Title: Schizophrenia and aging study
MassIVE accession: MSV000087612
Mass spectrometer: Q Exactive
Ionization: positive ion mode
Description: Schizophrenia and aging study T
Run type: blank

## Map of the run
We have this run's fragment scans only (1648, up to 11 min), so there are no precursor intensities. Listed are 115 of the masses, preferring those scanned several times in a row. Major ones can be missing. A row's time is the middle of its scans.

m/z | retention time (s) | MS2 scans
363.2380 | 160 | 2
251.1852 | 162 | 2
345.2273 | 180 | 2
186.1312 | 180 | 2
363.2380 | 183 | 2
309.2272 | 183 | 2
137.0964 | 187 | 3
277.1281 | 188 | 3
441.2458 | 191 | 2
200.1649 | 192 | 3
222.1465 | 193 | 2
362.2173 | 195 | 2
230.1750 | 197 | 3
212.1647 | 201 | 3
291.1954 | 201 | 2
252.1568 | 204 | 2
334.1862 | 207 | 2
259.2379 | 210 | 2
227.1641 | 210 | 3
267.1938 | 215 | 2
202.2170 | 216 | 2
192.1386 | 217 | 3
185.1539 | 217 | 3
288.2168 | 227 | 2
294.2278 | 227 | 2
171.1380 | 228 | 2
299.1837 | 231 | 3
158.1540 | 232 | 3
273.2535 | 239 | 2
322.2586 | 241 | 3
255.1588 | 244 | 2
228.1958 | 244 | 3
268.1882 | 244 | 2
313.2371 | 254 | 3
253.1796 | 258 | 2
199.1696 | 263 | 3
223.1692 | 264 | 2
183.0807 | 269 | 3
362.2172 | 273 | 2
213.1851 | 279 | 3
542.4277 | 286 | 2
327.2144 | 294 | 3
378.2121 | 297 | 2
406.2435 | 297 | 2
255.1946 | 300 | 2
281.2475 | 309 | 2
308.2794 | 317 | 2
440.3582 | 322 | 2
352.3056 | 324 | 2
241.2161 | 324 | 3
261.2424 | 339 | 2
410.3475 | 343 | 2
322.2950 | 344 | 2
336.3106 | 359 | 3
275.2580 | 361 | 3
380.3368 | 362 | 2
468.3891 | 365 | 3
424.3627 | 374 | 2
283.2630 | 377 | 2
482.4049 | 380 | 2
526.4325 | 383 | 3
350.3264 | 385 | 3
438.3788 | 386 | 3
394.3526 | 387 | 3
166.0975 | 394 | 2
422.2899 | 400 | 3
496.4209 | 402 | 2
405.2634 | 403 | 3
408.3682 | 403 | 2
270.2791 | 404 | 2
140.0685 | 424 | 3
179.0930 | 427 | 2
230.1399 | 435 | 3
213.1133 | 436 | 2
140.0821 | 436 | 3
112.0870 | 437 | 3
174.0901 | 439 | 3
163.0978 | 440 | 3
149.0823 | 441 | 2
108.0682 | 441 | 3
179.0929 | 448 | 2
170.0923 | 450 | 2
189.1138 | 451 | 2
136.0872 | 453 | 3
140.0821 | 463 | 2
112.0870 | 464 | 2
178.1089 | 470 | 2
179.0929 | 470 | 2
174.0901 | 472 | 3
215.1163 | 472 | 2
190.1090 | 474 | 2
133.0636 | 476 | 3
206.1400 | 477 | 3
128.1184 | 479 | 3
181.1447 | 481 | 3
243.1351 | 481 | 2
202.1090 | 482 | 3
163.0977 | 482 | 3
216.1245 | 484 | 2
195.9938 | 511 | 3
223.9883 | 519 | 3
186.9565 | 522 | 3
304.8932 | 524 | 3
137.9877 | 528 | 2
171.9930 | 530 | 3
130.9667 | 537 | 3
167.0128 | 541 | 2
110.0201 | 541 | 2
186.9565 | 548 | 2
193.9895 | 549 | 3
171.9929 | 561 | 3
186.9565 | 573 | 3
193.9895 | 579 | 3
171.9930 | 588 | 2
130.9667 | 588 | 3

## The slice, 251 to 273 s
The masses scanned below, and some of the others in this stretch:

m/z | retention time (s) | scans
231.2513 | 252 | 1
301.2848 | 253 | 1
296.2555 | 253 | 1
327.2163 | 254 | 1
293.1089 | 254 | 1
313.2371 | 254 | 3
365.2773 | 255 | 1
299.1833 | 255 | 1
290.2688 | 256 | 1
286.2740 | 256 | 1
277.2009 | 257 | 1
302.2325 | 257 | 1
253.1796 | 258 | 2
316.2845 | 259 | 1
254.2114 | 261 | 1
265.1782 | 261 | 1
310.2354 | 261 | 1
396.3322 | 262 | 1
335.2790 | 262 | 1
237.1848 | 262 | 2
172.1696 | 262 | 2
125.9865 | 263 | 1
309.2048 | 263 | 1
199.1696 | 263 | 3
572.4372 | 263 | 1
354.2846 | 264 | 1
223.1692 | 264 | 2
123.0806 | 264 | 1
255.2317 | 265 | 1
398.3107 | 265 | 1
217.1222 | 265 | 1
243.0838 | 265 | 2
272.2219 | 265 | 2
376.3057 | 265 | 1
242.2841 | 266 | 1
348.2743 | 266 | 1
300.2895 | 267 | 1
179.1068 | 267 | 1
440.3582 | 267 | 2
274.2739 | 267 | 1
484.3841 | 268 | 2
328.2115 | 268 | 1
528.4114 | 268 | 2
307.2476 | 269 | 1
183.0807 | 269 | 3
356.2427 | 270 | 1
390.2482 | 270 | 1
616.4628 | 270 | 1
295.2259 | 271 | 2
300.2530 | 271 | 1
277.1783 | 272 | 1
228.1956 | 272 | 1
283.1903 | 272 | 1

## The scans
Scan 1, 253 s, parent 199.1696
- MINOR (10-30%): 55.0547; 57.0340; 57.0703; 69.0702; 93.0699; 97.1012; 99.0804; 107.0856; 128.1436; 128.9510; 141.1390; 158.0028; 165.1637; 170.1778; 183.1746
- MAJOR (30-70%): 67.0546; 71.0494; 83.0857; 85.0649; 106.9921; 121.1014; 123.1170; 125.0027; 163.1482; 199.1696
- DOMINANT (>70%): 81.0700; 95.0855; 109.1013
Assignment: Composition C12H23O2+; not identified further.
Peak assignments: 199.1696: C12H23O2+ (precursor) | 163.1482: C12H19+ | 123.1170: C9H15+ | 121.1014: C9H13+ | 109.1013: C8H13+ | 107.0856: C8H11+ | 99.0804: C6H11O+ | 97.1012: C7H13+ | 95.0855: C7H11+ | 93.0699: C7H9+ | 85.0649: C5H9O+ | 83.0857: C6H11+ | 81.0700: C6H9+ | 71.0494: C4H7O+ | 69.0702: C5H9+ | 67.0546: C5H7+ | 57.0703: C4H9+ | 57.0340: C3H5O+ | 55.0547: C4H7+

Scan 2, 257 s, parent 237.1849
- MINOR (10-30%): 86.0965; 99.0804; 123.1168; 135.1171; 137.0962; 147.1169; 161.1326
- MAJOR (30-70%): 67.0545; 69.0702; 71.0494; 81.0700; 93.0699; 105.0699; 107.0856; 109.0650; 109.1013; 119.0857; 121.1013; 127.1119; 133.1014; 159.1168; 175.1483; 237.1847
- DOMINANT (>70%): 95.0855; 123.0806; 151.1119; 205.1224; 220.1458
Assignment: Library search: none. No confident formula. Low-mass fragments fit 161.1326 C12H17+, 151.1119 C10H15O+, 147.1169 C11H15+, 137.0962 C9H13O+, 135.1171 C10H15+, 133.1014 C10H13+, 127.1119 C8H15O+, 123.1168 C9H15+, 123.0806 C8H11O+, 121.1013 C9H13+, 119.0857 C9H11+, 109.1013 C8H13+, 109.0650 C7H9O+, 107.0856 C8H11+, 105.0699 C8H9+, 99.0804 C6H11O+, 95.0855 C7H11+, 93.0699 C7H9+, 86.0965 C5H12N+, 81.0700 C6H9+, 71.0494 C4H7O+, 69.0702 C5H9+, 67.0545 C5H7+.

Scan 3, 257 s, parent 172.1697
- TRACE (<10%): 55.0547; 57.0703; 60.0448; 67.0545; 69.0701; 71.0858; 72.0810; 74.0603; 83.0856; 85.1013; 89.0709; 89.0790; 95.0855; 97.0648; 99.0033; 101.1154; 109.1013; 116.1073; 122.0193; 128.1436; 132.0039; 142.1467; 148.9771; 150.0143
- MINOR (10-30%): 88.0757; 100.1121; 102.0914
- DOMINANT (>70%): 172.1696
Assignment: [M+H]+ of C10H21NO; best candidate, uncertain: Decanamide, CCCCCCCCCC(N)=O. Likely class: Fatty Acyls.
Candidates for C10H21NO [M+H]+, with the chance of each: Decanamide, CCCCCCCCCC(N)=O, p=0.70 | not listed, p=0.30
Peak assignments: 172.1696: C10H22NO+ (precursor) | 128.1436: C8H18N+ | 116.1073: C6H14NO+ | 109.1013: C8H13+ | 102.0914: C5H12NO+ | 100.1121: C6H14N+ | 95.0855: C7H11+ | 88.0757: C4H10NO+ | 85.1013: C6H13+ | 83.0856: C6H11+ | 74.0603: C3H8NO+ | 72.0810: C4H10N+ | 71.0858: C5H11+ | 69.0701: C5H9+ | 67.0545: C5H7+ | 60.0448: C2H6NO+ | 57.0703: C4H9+ | 55.0547: C4H7+

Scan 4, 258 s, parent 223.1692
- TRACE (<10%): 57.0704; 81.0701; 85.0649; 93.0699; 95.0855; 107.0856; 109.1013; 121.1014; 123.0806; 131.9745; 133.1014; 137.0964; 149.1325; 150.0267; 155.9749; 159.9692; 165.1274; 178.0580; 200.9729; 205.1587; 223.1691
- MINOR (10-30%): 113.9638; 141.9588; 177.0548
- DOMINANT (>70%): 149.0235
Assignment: Composition C14H23O2+; not identified further. This scan alone may not settle the call. Some main peaks are unassigned, so the spectrum may be mixed.

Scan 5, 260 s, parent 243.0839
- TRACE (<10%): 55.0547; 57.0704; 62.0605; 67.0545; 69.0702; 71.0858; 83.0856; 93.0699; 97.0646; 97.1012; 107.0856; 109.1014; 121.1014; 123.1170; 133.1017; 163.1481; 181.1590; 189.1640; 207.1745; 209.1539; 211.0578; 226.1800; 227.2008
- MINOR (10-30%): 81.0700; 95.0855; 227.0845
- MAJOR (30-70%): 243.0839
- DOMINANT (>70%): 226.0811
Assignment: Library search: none. Candidate ion formulas, none certain: C15H15OS+ 0.71. If C15H15OS+: peaks explained: 211.0578 C14H11S+, 107.0856 C8H11+, 95.0855 C7H11+, 81.0700 C6H9+, 69.0702 C5H9+, 67.0545 C5H7+, 57.0704 C4H9+, 55.0547 C4H7+.

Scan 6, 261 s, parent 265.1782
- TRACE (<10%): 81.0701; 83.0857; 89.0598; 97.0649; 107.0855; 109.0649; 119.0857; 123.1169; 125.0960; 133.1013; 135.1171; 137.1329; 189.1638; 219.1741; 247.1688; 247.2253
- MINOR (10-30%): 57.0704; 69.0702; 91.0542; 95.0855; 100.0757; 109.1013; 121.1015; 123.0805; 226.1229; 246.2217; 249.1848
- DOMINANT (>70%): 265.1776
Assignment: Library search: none. No confident formula. Losses from the precursor: H2O to 247.1688, CH2O2 to 219.1741. Low-mass fragments fit 137.1329 C10H17+, 135.1171 C10H15+, 133.1013 C10H13+, 125.0960 C8H13O+, 123.1169 C9H15+, 123.0805 C8H11O+, 121.1015 C9H13+, 119.0857 C9H11+, 109.1013 C8H13+, 109.0649 C7H9O+, 107.0855 C8H11+, 100.0757 C5H10NO+, 97.0649 C6H9O+, 95.0855 C7H11+, 91.0542 C7H7+, 89.0598 C4H9O2+, 83.0857 C6H11+, 81.0701 C6H9+, 69.0702 C5H9+, 57.0704 C4H9+.

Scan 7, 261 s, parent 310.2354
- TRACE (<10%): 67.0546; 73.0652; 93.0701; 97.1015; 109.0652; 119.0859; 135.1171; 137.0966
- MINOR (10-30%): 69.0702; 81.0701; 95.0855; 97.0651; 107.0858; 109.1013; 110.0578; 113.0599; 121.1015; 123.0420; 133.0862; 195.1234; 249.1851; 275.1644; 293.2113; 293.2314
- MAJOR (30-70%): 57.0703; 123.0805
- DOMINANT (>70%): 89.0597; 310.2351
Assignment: Ion formula probably C16H33NNaO3+.
Peak assignments: 310.2351: C16H33NNaO3+ (precursor) | 137.0966: C9H13O+ | 135.1171: C10H15+ | 123.0805: C8H11O+ | 123.0420: C5H8NaO2+ | 121.1015: C9H13+ | 119.0859: C9H11+ | 113.0599: C6H9O2+ | 110.0578: C4H9NNaO+ | 109.1013: C8H13+ | 109.0652: C7H9O+ | 107.0858: C8H11+ | 97.1015: C7H13+ | 97.0651: C6H9O+ | 95.0855: C7H11+ | 93.0701: C7H9+ | 81.0701: C6H9+ | 73.0652: C4H9O+ | 69.0702: C5H9+ | 67.0546: C5H7+ | 57.0703: C4H9+

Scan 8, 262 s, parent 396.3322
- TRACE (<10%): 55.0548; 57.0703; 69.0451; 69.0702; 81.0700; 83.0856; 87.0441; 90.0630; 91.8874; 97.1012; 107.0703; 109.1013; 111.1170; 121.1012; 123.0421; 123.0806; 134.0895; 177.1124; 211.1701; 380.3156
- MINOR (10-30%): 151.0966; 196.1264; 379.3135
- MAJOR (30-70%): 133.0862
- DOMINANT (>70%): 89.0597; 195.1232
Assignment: C20H46NO6+; most likely C20H42O6 as [M+NH4]+. No structure assigned.
Candidates for C20H42O6 [M+NH4]+, with the chance of each: OCCCCCCCCCCCCOCCOCCOCCOCCO, p=0.11 | CCCCCCCCCCCC(O)OCCOCCOCCOCCO (in silico), p=0.03 | not listed, p=0.86
Peak assignments: 195.1232: C8H19O5+ | 177.1124: C8H17O4+ | 151.0966: C6H15O4+ | 133.0862: C6H13O3+ | 123.0806: C8H11O+ | 107.0703: C4H11O3+ | 97.1012: C7H13+ | 89.0597: C4H9O2+ | 87.0441: C4H7O2+ | 83.0856: C6H11+

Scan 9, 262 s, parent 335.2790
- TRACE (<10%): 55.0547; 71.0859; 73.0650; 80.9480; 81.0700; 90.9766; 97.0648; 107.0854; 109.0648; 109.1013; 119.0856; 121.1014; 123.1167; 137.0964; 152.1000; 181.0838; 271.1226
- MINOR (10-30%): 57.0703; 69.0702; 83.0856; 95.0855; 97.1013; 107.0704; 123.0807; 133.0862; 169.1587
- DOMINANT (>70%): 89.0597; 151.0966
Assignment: C18H39O5+; most likely C18H38O5 as [M+H]+. No structure assigned.
Candidates for C18H38O5 [M+H]+, with the chance of each: 12-[2-[2-(2-hydroxyethoxy)ethoxy]ethoxy]dodecan-1-ol, OCCCCCCCCCCCCOCCOCCOCCO, p=0.08 | 1-[2-[2-(2-hydroxyethoxy)ethoxy]ethoxy]dodecan-2-ol, CCCCCCCCCCC(O)COCCOCCOCCO, p=0.07 | CCCCCCCCCCCC(O)OCCOCCOCCO (in silico), p=0.03 | not listed, p=0.82
Peak assignments: 169.1587: C11H21O+ | 151.0966: C6H15O4+ | 137.0964: C9H13O+ | 123.1167: C9H15+ | 123.0807: C8H11O+ | 121.1014: C9H13+ | 119.0856: C9H11+ | 109.1013: C8H13+ | 109.0648: C7H9O+ | 107.0854: C8H11+ | 107.0704: C4H11O3+ | 97.1013: C7H13+ | 97.0648: C6H9O+ | 95.0855: C7H11+ | 83.0856: C6H11+ | 81.0700: C6H9+ | 73.0650: C4H9O+ | 71.0859: C5H11+ | 69.0702: C5H9+ | 57.0703: C4H9+ | 55.0547: C4H7+

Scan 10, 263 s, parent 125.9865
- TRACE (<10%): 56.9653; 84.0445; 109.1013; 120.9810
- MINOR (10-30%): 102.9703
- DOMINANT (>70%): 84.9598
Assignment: Probably not a sample metabolite as such: calcium adduct ion, CaC3H4NO2+.

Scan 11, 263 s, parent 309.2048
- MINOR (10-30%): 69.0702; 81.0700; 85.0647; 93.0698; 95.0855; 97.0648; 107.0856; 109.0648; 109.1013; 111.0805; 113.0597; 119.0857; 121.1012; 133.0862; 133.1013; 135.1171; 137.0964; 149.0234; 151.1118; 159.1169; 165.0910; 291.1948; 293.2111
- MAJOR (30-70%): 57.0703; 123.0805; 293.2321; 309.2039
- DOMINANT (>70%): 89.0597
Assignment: Ion formula probably C18H29O4+. This scan alone may not settle the call.
Peak assignments: 309.2039: C18H29O4+ (precursor) | 291.1948: C18H27O3+ | 165.0910: C10H13O2+ | 159.1169: C12H15+ | 151.1118: C10H15O+ | 149.0234: C8H5O3+ | 137.0964: C9H13O+ | 135.1171: C10H15+ | 133.1013: C10H13+ | 123.0805: C8H11O+ | 121.1012: C9H13+ | 119.0857: C9H11+ | 113.0597: C6H9O2+ | 111.0805: C7H11O+ | 109.1013: C8H13+ | 109.0648: C7H9O+ | 107.0856: C8H11+ | 97.0648: C6H9O+ | 95.0855: C7H11+ | 93.0698: C7H9+ | 85.0647: C5H9O+ | 81.0700: C6H9+ | 69.0702: C5H9+ | 57.0703: C4H9+

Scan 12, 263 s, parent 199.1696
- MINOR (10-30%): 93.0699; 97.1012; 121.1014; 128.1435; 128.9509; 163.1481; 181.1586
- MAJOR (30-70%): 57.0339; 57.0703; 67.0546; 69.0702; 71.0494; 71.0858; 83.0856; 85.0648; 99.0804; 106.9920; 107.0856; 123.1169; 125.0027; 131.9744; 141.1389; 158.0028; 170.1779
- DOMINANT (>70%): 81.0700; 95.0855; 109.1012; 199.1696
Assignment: Composition C12H23O2+; not identified further.
Peak assignments: 199.1696: C12H23O2+ (precursor) | 181.1586: C12H21O+ | 163.1481: C12H19+ | 123.1169: C9H15+ | 121.1014: C9H13+ | 109.1012: C8H13+ | 107.0856: C8H11+ | 99.0804: C6H11O+ | 97.1012: C7H13+ | 95.0855: C7H11+ | 93.0699: C7H9+ | 85.0648: C5H9O+ | 83.0856: C6H11+ | 81.0700: C6H9+ | 71.0858: C5H11+ | 71.0494: C4H7O+ | 69.0702: C5H9+ | 67.0546: C5H7+ | 57.0703: C4H9+ | 57.0339: C3H5O+

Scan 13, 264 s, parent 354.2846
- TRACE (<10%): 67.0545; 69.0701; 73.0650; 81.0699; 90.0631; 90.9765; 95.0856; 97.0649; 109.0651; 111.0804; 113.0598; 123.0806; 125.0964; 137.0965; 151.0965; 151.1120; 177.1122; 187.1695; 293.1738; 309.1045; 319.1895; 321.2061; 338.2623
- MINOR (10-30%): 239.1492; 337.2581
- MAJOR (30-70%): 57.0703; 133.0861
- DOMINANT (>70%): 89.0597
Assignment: C17H40NO6+; most likely C17H36O6 as [M+NH4]+. No structure assigned. Likely class: Organooxygen compounds.
Candidates for C17H36O6 [M+NH4]+, with the chance of each: 2-[2-[2-[2-(2-heptoxyethoxy)ethoxy]ethoxy]ethoxy]ethanol, CCCCCCCOCCOCCOCCOCCOCCO, p=0.17 | CCC(C)CCCOCCOCCOCCOCCOCCO, p=0.06 | CC(C)CCCCOCCOCCOCCOCCOCCO, p=0.05 | not listed, p=0.72
Peak assignments: 337.2581: C17H37O6+ | 239.1492: C10H23O6+ | 187.1695: C11H23O2+ | 177.1122: C8H17O4+ | 137.0965: C9H13O+ | 133.0861: C6H13O3+ | 123.0806: C8H11O+ | 111.0804: C7H11O+ | 109.0651: C7H9O+ | 97.0649: C6H9O+ | 95.0856: C7H11+ | 89.0597: C4H9O2+ | 73.0650: C4H9O+ | 69.0701: C5H9+ | 57.0703: C4H9+

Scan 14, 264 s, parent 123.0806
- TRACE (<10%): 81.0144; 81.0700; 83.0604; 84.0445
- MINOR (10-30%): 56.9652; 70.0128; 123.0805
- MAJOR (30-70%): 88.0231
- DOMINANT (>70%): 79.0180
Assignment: C8H11O+; most likely C8H10O as [M+H]+. No structure assigned.
Peak assignments: 123.0805: C8H11O+ (precursor) | 79.0180: C5H3O+

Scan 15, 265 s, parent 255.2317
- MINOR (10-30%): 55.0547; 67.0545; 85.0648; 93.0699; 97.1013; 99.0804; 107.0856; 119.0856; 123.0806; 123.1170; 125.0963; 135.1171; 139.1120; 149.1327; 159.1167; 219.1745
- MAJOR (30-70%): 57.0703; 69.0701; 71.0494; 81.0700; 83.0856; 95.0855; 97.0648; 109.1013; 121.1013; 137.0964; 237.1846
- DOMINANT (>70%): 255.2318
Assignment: Composition C16H31O2+; not identified further.
Peak assignments: 255.2318: C16H31O2+ (precursor) | 139.1120: C9H15O+ | 137.0964: C9H13O+ | 135.1171: C10H15+ | 125.0963: C8H13O+ | 123.1170: C9H15+ | 123.0806: C8H11O+ | 121.1013: C9H13+ | 119.0856: C9H11+ | 109.1013: C8H13+ | 107.0856: C8H11+ | 99.0804: C6H11O+ | 97.1013: C7H13+ | 97.0648: C6H9O+ | 95.0855: C7H11+ | 93.0699: C7H9+ | 85.0648: C5H9O+ | 83.0856: C6H11+ | 81.0700: C6H9+ | 71.0494: C4H7O+ | 69.0701: C5H9+ | 67.0545: C5H7+ | 57.0703: C4H9+ | 55.0547: C4H7+

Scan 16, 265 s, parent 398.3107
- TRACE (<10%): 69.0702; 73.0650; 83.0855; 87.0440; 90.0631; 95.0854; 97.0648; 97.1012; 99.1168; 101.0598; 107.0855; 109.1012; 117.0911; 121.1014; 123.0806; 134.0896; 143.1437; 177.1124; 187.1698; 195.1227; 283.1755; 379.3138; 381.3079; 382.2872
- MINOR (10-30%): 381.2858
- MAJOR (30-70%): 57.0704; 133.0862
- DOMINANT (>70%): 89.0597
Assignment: C19H44NO7+; most likely C19H40O7 as [M+NH4]+. No structure assigned.
Candidates for C19H40O7 [M+NH4]+, with the chance of each: CCCCCCCOCCOCCOCCOCCOCCOCCO, p=0.35 | not listed, p=0.65
Peak assignments: 381.2858: C19H41O7+ | 283.1755: C12H27O7+ | 195.1227: C8H19O5+ | 187.1698: C11H23O2+ | 177.1124: C8H17O4+ | 133.0862: C6H13O3+ | 123.0806: C8H11O+ | 101.0598: C5H9O2+ | 95.0854: C7H11+ | 89.0597: C4H9O2+ | 73.0650: C4H9O+ | 69.0702: C5H9+ | 57.0704: C4H9+

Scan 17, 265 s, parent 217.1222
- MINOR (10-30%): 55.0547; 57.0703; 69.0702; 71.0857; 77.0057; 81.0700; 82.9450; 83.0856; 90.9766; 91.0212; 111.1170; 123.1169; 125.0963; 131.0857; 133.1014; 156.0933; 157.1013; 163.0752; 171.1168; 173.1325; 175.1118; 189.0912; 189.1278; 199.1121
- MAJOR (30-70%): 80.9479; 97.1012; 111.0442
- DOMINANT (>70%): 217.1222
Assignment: Composition C14H17O2+; not identified further.
Peak assignments: 217.1222: C14H17O2+ (precursor) | 199.1121: C14H15O+ | 189.1278: C13H17O+ | 189.0912: C12H13O2+ | 175.1118: C12H15O+ | 173.1325: C13H17+ | 171.1168: C13H15+ | 163.0752: C10H11O2+ | 157.1013: C12H13+ | 156.0933: C12H12+• | 133.1014: C10H13+ | 131.0857: C10H11+ | 125.0963: C8H13O+ | 111.0442: C6H7O2+ | 97.1012: C7H13+ | 83.0856: C6H11+ | 81.0700: C6H9+ | 71.0857: C5H11+ | 69.0702: C5H9+ | 57.0703: C4H9+ | 55.0547: C4H7+

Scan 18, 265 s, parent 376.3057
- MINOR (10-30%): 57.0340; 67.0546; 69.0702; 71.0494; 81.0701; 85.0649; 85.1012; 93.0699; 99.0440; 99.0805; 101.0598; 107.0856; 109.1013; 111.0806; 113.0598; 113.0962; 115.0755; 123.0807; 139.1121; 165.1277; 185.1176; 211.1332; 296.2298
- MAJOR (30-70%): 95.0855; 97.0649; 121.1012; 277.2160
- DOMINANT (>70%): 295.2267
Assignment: C20H42NO5+; most likely C20H38O5 as [M+NH4]+. No structure assigned.
Peak assignments: 295.2267: C18H31O3+ | 277.2160: C18H29O2+ | 185.1176: C10H17O3+ | 165.1277: C11H17O+ | 139.1121: C9H15O+ | 123.0807: C8H11O+ | 121.1012: C9H13+ | 115.0755: C6H11O2+ | 113.0962: C7H13O+ | 113.0598: C6H9O2+ | 111.0806: C7H11O+ | 109.1013: C8H13+ | 107.0856: C8H11+ | 101.0598: C5H9O2+ | 99.0805: C6H11O+ | 99.0440: C5H7O2+ | 97.0649: C6H9O+ | 95.0855: C7H11+ | 93.0699: C7H9+ | 85.1012: C6H13+ | 85.0649: C5H9O+ | 81.0701: C6H9+ | 71.0494: C4H7O+ | 69.0702: C5H9+ | 67.0546: C5H7+ | 57.0340: C3H5O+

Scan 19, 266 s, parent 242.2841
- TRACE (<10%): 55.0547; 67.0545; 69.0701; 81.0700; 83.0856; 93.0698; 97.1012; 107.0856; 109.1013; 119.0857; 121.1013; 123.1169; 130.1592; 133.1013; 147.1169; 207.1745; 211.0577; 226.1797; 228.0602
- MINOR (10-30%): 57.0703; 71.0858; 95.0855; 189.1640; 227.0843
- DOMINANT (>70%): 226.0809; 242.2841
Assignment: Ion formula probably C16H36N+.

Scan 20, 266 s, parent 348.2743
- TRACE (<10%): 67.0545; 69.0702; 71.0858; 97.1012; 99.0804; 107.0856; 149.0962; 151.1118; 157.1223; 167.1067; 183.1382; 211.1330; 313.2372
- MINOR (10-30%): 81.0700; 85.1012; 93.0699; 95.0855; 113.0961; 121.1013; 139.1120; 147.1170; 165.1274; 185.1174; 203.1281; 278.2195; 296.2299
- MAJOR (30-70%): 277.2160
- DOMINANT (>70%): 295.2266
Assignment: Tentatively the lipid FA 18:1;O3 (C18H34O5, [M+NH4]+).
Peak assignments: 313.2372: C18H33O4+ | 295.2266: C18H31O3+ | 277.2160: C18H29O2+ | 203.1281: C10H19O4+ | 185.1174: C10H17O3+ | 183.1382: C11H19O2+ | 167.1067: C10H15O2+ | 165.1274: C11H17O+ | 157.1223: C9H17O2+ | 151.1118: C10H15O+ | 149.0962: C10H13O+ | 147.1170: C11H15+ | 139.1120: C9H15O+ | 121.1013: C9H13+ | 113.0961: C7H13O+ | 107.0856: C8H11+ | 99.0804: C6H11O+ | 97.1012: C7H13+ | 95.0855: C7H11+ | 93.0699: C7H9+ | 85.1012: C6H13+ | 81.0700: C6H9+ | 71.0858: C5H11+ | 69.0702: C5H9+ | 67.0545: C5H7+

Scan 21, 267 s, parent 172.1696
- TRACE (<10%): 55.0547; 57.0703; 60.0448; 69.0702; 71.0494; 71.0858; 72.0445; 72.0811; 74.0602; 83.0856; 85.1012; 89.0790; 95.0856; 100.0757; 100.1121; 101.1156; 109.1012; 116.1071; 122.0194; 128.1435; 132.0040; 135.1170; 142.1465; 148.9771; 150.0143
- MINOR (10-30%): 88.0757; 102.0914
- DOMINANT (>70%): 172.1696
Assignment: [M+H]+ of C10H21NO, probably Decanamide, CCCCCCCCCC(N)=O. Likely class: Fatty Acyls.
Candidates for C10H21NO [M+H]+, with the chance of each: Decanamide, CCCCCCCCCC(N)=O, p=0.71 | not listed, p=0.29
Peak assignments: 172.1696: C10H22NO+ (precursor) | 128.1435: C8H18N+ | 116.1071: C6H14NO+ (*CCCCCC(N)=O) | 109.1012: C8H13+ | 102.0914: C5H12NO+ (*CCCCC(N)=O) | 100.1121: C6H14N+ | 100.0757: C5H10NO+ (*CCCCC(N)=O) | 95.0856: C7H11+ | 88.0757: C4H10NO+ (*CCCC(N)=O) | 85.1012: C6H13+ (*CCCCCC) | 74.0602: C3H8NO+ | 71.0858: C5H11+ (*CCCCC) | 69.0702: C5H9+ | 60.0448: C2H6NO+ | 57.0703: C4H9+ (*CCCC)

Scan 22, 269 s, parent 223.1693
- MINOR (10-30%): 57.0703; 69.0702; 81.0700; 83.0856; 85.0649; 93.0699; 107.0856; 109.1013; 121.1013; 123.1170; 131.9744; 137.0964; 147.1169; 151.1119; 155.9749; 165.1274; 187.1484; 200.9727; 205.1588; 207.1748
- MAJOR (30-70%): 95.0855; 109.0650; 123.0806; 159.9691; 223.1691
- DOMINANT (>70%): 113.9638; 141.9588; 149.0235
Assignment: C14H23O2+; most likely C14H22O2 as [M+H]+. No structure assigned.
Peak assignments: 223.1691: C14H23O2+ (precursor) | 205.1588: C14H21O+ | 187.1484: C14H19+ | 165.1274: C11H17O+ | 151.1119: C10H15O+ | 147.1169: C11H15+ | 137.0964: C9H13O+ | 123.1170: C9H15+ | 123.0806: C8H11O+ | 121.1013: C9H13+ | 109.1013: C8H13+ | 109.0650: C7H9O+ | 107.0856: C8H11+ | 95.0855: C7H11+ | 93.0699: C7H9+ | 85.0649: C5H9O+ | 83.0856: C6H11+ | 81.0700: C6H9+ | 69.0702: C5H9+ | 57.0703: C4H9+

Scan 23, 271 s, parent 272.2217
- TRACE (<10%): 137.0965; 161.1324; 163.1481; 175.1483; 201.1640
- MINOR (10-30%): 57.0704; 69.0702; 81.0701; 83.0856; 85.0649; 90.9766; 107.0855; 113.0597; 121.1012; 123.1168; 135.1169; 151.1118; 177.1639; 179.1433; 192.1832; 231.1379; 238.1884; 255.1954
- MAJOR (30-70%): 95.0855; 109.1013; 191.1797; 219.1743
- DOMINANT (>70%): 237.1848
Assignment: Composition C15H30NO3+; not identified further.
Peak assignments: 255.1954: C15H27O3+ | 237.1848: C15H25O2+ | 219.1743: C15H23O+ | 201.1640: C15H21+ | 191.1797: C14H23+ | 179.1433: C12H19O+ | 177.1639: C13H21+ | 175.1483: C13H19+ | 163.1481: C12H19+ | 161.1324: C12H17+ | 137.0965: C9H13O+ | 135.1169: C10H15+ | 123.1168: C9H15+ | 121.1012: C9H13+ | 113.0597: C6H9O2+ | 109.1013: C8H13+ | 107.0855: C8H11+ | 95.0855: C7H11+ | 85.0649: C5H9O+ | 83.0856: C6H11+ | 81.0701: C6H9+ | 69.0702: C5H9+ | 57.0704: C4H9+

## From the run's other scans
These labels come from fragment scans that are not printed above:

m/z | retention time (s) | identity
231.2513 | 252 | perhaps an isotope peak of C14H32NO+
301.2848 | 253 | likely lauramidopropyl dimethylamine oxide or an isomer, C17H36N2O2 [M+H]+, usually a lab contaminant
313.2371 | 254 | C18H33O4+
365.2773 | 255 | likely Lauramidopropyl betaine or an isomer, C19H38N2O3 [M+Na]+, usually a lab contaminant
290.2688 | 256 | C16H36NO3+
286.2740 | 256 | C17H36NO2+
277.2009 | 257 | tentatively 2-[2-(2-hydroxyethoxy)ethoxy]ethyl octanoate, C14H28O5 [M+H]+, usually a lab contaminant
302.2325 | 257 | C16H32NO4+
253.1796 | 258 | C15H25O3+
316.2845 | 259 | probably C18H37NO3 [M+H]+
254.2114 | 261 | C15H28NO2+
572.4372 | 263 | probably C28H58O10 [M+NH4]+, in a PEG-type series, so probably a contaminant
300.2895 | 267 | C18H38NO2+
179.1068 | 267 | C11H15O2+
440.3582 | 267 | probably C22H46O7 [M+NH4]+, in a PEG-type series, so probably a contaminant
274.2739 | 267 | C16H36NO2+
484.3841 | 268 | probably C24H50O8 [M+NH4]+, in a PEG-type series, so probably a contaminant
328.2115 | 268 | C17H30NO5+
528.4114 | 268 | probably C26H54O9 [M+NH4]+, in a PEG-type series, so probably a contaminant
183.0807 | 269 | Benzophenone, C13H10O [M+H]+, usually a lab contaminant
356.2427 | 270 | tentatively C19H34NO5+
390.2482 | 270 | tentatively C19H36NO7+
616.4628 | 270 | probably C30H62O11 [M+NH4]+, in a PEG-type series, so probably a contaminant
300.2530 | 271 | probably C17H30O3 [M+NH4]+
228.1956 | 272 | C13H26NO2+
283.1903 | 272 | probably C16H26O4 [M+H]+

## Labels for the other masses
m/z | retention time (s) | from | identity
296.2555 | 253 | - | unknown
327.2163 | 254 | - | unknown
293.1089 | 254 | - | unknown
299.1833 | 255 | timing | probably [M+Na]+ of the molecule that gives 277.2009 (tentatively 2-[2-(2-hydroxyethoxy)ethoxy]ethyl octanoate), usually a lab contaminant
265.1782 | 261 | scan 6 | unknown
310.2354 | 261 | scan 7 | tentatively C16H33NNaO3+
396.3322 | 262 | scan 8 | probably C20H42O6 [M+NH4]+, in a PEG-type series, so probably a contaminant
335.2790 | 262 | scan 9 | probably C18H38O5 [M+H]+
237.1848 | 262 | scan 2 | unknown
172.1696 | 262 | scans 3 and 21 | likely Decanamide, C10H21NO [M+H]+
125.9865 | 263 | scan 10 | probably a calcium adduct ion
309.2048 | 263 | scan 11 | tentatively C18H29O4+
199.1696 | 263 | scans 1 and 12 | C12H23O2+
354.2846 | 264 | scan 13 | probably C17H36O6 [M+NH4]+
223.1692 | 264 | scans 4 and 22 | probably C14H22O2 [M+H]+
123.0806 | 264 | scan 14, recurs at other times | probably C8H10O [M+H]+ (perhaps background, or a peak's tail)
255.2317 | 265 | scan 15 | C16H31O2+
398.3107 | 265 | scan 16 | probably C19H40O7 [M+NH4]+
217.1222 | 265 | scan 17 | C14H17O2+
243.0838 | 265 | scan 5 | unknown
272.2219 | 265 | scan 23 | C15H30NO3+
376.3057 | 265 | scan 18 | probably C20H38O5 [M+NH4]+
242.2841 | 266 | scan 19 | tentatively C16H36N+
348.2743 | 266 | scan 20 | tentatively FA 18:1;O3, C18H34O5 [M+NH4]+
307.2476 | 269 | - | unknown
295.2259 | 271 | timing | probably [M+H-2H2O]+ of the molecule that gives 348.2743 (tentatively FA 18:1;O3)
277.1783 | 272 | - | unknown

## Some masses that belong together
- At 257 s, 2 masses probably come from one molecule, tentatively 2-[2-(2-hydroxyethoxy)ethoxy]ethyl octanoate (C14H28O5), usually a lab contaminant: 277.2009 [M+H]+ and 299.1833 [M+Na]+.
- At 266 s, 2 masses probably come from one molecule, tentatively FA 18:1;O3 (C18H34O5): 348.2743 [M+NH4]+ and 295.2259 [M+H-2H2O]+.